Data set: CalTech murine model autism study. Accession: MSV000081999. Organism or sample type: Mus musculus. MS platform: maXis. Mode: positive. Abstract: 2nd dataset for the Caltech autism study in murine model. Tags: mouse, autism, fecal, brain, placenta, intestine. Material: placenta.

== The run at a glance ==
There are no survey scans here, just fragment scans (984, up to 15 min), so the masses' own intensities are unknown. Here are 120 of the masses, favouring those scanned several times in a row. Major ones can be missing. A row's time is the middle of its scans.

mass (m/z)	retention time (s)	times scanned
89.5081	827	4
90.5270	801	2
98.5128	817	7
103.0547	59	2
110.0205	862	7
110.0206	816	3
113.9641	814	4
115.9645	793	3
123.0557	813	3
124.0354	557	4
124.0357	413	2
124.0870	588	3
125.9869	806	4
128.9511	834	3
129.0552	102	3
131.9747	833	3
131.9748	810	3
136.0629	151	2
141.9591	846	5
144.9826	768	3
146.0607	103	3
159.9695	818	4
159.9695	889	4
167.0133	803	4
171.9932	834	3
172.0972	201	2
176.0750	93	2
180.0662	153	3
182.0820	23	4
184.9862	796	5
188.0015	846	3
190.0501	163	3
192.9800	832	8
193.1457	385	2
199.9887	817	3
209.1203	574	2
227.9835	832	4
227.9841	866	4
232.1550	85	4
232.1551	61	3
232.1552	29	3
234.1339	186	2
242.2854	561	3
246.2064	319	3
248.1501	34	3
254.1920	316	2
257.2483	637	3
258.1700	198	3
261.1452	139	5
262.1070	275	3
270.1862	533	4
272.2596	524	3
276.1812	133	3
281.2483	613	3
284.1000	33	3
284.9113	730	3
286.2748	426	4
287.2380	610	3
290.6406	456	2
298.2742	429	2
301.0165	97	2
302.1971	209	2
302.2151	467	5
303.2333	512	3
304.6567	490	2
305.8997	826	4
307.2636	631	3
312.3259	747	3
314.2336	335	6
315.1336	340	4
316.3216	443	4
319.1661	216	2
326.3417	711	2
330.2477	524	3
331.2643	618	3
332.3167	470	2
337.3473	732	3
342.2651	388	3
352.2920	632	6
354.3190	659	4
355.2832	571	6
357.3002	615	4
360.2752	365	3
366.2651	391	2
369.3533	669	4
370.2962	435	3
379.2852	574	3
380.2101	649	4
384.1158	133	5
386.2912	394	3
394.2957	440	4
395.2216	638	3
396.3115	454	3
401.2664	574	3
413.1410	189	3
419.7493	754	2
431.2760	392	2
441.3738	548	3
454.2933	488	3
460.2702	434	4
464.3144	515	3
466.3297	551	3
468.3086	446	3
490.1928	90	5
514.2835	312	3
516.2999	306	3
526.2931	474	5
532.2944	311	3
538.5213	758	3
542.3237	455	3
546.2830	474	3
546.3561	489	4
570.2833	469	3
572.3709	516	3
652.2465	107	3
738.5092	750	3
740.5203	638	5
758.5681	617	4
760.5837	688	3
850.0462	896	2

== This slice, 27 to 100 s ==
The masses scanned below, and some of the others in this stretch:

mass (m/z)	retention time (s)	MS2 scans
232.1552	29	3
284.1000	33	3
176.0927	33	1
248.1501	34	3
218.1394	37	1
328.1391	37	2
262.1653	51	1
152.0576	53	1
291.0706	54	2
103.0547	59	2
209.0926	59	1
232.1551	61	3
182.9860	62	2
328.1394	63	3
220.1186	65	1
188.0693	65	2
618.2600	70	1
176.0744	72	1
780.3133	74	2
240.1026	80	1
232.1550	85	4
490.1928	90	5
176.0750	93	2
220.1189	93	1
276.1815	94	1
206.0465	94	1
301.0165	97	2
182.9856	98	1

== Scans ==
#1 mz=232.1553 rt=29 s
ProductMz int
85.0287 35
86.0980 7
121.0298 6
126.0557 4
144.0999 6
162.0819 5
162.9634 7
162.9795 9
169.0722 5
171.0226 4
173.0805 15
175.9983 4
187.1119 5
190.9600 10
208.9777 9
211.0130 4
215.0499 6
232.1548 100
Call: Ion formula probably C11H22NO4+.

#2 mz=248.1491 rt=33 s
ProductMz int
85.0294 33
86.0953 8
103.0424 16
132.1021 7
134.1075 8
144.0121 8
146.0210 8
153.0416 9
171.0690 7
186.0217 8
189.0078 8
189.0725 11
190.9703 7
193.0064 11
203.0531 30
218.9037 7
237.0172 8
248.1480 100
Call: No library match. No confident formula. Precursor loses C6H10O5 to 86.0953. By mass alone: 85.0294 C4H5O2+.

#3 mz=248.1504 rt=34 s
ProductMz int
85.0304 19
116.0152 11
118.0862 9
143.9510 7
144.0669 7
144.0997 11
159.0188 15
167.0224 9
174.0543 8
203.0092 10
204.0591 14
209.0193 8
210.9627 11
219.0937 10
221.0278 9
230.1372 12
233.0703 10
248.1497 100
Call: Ion formula probably C11H22NO5+. A better scan would help confirm this.

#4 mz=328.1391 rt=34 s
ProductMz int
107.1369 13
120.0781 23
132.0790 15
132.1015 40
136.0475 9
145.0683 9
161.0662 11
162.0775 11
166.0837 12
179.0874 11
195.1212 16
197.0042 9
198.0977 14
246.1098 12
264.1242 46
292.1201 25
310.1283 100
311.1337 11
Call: C15H22NO7+; most likely C15H21NO7 as [M+H]+. No structure assigned.
Peak formulas, by exact mass:
- m/z 310.1283 C15H20NO6+ (loss of H2O)
- m/z 292.1201 C15H18NO5+ (loss of 2 H2O)
- m/z 264.1242 C14H18NO4+ (loss of CH2O2 + H2O)
- m/z 198.0977 C6H16NO6+
- m/z 179.0874 C14H11+
- m/z 162.0775 C6H12NO4+
- m/z 132.1015 C6H14NO2+

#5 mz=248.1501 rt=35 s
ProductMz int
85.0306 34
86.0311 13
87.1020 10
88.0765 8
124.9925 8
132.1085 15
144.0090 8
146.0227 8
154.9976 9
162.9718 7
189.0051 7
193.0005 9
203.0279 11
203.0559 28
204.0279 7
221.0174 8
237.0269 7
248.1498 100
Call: Ion formula probably C11H22NO5+. A better scan would help confirm this.

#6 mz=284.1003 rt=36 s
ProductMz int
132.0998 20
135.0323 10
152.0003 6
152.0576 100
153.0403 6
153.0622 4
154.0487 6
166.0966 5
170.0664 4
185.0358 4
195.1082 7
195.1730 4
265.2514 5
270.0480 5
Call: C10H14N5O5+; most likely C10H13N5O5 as [M+H]+. No structure assigned.
Peak formulas, by exact mass:
- m/z 152.0576 C5H6N5O+
- m/z 135.0323 C7H5NO2+•

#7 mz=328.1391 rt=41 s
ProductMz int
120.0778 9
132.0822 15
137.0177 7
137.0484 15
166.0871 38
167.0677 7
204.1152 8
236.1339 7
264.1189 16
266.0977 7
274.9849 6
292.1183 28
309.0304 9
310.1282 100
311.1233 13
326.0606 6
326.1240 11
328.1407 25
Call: C15H22NO7+; most likely C15H21NO7 as [M+H]+. No structure assigned.
Peak formulas, by exact mass:
- m/z 328.1407 precursor
- m/z 310.1282 C15H20NO6+ (loss of H2O)
- m/z 292.1183 C15H18NO5+ (loss of 2 H2O)
- m/z 166.0871 C9H12NO2+
- m/z 137.0484 C7H7NO2+•
- m/z 132.0822 C9H10N+

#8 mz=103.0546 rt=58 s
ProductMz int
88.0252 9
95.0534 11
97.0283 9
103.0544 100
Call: Ion formula probably C8H7+.

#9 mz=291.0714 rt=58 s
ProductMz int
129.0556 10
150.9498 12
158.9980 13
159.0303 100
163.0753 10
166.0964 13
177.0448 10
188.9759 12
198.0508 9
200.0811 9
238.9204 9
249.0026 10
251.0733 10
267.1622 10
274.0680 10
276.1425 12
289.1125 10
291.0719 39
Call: [M+Na]+ of C10H12N4O5, probably Inosine, O=c1nc[nH]c2c1ncn2C1OC(CO)C(O)C1O. Another ion of the same compound would help confirm this.
Peak formulas, by exact mass:
- m/z 291.0719 precursor
- m/z 200.0811 C9H11N3NaO+ (loss of CHNO4)
- m/z 163.0753 C8H9N3O+•
- m/z 129.0556 C6H9O3+

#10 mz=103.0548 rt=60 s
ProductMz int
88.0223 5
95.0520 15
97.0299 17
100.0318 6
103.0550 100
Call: Ion formula probably C8H7+. May be an in-source fragment.

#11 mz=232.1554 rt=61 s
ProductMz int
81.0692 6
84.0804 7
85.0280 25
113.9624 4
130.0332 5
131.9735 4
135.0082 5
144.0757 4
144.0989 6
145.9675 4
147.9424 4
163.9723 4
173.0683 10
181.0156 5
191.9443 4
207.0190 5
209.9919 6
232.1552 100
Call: Ion formula probably C11H22NO4+.

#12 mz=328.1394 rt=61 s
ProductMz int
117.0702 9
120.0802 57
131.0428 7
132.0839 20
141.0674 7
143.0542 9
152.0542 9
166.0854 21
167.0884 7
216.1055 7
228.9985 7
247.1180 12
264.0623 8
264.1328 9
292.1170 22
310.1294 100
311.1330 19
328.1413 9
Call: Composition C15H22NO7+; not identified further.

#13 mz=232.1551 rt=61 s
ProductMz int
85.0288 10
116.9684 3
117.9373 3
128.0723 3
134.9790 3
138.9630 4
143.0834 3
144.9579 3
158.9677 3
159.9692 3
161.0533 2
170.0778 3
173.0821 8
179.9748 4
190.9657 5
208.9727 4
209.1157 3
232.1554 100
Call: Ion formula probably C11H22NO4+.

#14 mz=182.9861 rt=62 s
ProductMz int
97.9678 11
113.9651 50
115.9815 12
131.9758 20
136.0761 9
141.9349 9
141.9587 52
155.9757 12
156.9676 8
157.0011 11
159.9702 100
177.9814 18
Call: Reads as inorganic or metal-containing ion.

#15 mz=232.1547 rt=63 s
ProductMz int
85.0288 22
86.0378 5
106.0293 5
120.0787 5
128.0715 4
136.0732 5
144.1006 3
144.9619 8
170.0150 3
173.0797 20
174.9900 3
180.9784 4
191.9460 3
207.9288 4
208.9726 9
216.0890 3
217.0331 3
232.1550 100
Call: Composition C11H22NO4+; not identified further.

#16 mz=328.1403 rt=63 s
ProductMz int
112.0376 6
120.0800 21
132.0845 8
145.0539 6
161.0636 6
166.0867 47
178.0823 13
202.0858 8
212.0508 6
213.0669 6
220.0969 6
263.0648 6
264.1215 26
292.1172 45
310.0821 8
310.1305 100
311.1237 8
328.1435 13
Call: Ion formula probably C15H22NO7+.
Peak formulas, by exact mass:
- m/z 310.1305 C15H20NO6+ (loss of H2O)
- m/z 220.0969 C12H14NO3+
- m/z 202.0858 C12H12NO2+
- m/z 166.0867 C9H12NO2+
Possible structures for C15H21NO7 [M+H]+ (probability):
- 23% O=CC(NC(Cc1ccccc1)C(=O)O)C(O)C(O)C(O)CO
- 77% none of these

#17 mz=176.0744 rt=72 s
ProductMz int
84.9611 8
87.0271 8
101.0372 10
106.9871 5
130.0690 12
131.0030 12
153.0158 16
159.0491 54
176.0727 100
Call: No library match. Tentative formulas, best first: C7H14NO2S+, score 0.82. If right, neutral C7H13NO2S, [M+H]+. If C7H14NO2S+: assigned product ions: 159.0491 C7H11O2S+, 130.0690 C6H12NS+, 87.0271 C4H7S+. Precursor loses NH3 to 159.0491, CH2O2 to 130.0690.

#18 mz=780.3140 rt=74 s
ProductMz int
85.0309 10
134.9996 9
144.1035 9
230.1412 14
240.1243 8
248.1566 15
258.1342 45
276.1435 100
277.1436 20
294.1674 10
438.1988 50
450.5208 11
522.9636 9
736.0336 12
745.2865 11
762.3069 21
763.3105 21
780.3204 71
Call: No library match. No confident formula. Precursor loses H2O to 762.3069. By mass alone: 144.1035 C7H14NO2+.

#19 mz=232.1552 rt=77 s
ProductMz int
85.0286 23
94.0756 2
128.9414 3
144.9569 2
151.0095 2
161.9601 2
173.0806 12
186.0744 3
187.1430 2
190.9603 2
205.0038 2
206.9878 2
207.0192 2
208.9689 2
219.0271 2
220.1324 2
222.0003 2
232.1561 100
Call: Ion formula probably C11H22NO4+.
Peak formulas, by exact mass:
- m/z 232.1561 precursor
- m/z 173.0806 C8H13O4+ (loss of C3H9N)
- m/z 85.0286 C4H5O2+

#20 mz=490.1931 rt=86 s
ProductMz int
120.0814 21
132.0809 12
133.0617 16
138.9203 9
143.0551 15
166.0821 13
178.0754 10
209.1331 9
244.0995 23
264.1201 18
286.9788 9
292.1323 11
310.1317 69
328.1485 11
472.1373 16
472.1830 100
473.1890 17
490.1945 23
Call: C21H32NO12+; most likely C21H31NO12 as [M+H]+. No structure assigned. A better scan would help confirm this.
Peak formulas, by exact mass:
- m/z 490.1945 precursor
- m/z 472.1830 C21H30NO11+ (loss of H2O)
- m/z 310.1317 C15H20NO6+
- m/z 292.1323 C16H20O5+•
- m/z 209.1331 C16H17+
- m/z 132.0809 C9H10N+
- m/z 120.0814 C8H10N+

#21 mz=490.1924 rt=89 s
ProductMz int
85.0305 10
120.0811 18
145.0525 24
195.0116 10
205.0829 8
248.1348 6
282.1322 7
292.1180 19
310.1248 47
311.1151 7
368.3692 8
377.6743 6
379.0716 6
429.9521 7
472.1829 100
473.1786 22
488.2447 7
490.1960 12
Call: C21H32NO12+; most likely C21H31NO12 as [M+H]+. No structure assigned. A better scan would help confirm this.
Peak formulas, by exact mass:
- m/z 490.1960 precursor
- m/z 472.1829 C21H30NO11+ (loss of H2O)
- m/z 311.1151 C15H19O7+
- m/z 292.1180 C15H18NO5+
- m/z 145.0525 C9H7NO+•
- m/z 120.0811 C8H10N+

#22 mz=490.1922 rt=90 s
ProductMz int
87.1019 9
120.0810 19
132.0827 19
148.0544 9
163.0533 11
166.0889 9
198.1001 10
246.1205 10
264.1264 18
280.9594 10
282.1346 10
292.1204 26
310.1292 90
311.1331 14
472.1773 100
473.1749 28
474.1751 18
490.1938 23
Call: Composition C21H32NO12+; not identified further. A better scan would help confirm this.

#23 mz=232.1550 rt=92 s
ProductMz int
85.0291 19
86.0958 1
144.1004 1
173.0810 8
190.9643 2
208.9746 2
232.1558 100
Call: Composition C11H22NO4+; not identified further. Class: Fatty Acyls.
Peak formulas, by exact mass:
- m/z 232.1558 precursor
- m/z 173.0810 C8H13O4+ (loss of C3H9N)
- m/z 86.0958 C5H12N+
- m/z 85.0291 C4H5O2+

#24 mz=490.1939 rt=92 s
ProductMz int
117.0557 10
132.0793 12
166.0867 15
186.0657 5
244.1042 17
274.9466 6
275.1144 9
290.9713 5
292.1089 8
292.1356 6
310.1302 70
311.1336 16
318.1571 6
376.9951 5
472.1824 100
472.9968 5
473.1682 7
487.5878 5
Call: C21H32NO12+; most likely C21H31NO12 as [M+H]+. No structure assigned. A better scan would help confirm this.
Peak formulas, by exact mass:
- m/z 473.1682 C21H29O12+ (loss of NH3)
- m/z 472.1824 C21H30NO11+ (loss of H2O)
- m/z 318.1571 C14H24NO7+
- m/z 310.1302 C15H20NO6+
- m/z 292.1356 C19H18NO2+
- m/z 275.1144 C12H19O7+
- m/z 244.1042 C7H18NO8+
- m/z 166.0867 C9H12NO2+
- m/z 117.0557 C5H9O3+

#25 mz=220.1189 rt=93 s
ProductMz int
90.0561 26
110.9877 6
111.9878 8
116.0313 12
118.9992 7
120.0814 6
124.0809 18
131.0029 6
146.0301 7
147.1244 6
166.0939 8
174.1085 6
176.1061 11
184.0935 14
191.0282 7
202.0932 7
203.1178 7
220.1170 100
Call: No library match. No confident formula. By mass alone: 147.1244 C5H15N4O+, 90.0561 C3H8NO2+.

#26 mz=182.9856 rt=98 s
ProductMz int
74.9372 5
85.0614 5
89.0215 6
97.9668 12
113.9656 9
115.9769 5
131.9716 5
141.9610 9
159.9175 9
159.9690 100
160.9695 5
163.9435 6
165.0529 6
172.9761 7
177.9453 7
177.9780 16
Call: Reads as inorganic or metal-containing ion.

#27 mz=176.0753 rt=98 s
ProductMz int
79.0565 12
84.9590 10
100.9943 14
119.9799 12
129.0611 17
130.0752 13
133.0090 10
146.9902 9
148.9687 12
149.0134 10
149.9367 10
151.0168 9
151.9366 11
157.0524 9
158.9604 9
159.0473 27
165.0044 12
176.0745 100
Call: Ion formula probably C7H14NO2S+. A better scan would help confirm this.

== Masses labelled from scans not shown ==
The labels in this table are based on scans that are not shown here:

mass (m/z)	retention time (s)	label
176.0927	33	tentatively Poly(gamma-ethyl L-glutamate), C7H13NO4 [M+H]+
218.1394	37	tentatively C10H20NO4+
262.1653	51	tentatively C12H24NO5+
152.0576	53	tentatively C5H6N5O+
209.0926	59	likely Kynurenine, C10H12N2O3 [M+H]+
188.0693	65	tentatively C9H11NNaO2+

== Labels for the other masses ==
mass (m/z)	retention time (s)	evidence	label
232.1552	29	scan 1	tentatively C11H22NO4+
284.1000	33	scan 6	probably C10H13N5O5 [M+H]+
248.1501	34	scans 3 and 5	tentatively C11H22NO5+
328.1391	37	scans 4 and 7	probably C15H21NO7 [M+H]+
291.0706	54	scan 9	likely Inosine, C10H12N4O5 [M+Na]+
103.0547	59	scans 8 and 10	tentatively C8H7+
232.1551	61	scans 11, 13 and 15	tentatively C11H22NO4+
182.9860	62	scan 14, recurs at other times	probably an inorganic or metal-containing ion (perhaps background, or a peak's tail)
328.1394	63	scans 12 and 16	probably C15H22NO7+
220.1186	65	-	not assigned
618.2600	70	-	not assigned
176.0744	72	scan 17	not assigned
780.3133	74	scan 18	not assigned
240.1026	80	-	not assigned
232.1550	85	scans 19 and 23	tentatively C11H22NO4+
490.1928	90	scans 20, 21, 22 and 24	probably C21H31NO12 [M+H]+
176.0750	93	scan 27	tentatively C7H14NO2S+
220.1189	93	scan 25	not assigned
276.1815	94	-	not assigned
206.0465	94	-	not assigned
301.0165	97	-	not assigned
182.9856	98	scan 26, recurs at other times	probably an inorganic or metal-containing ion (perhaps background, or a peak's tail)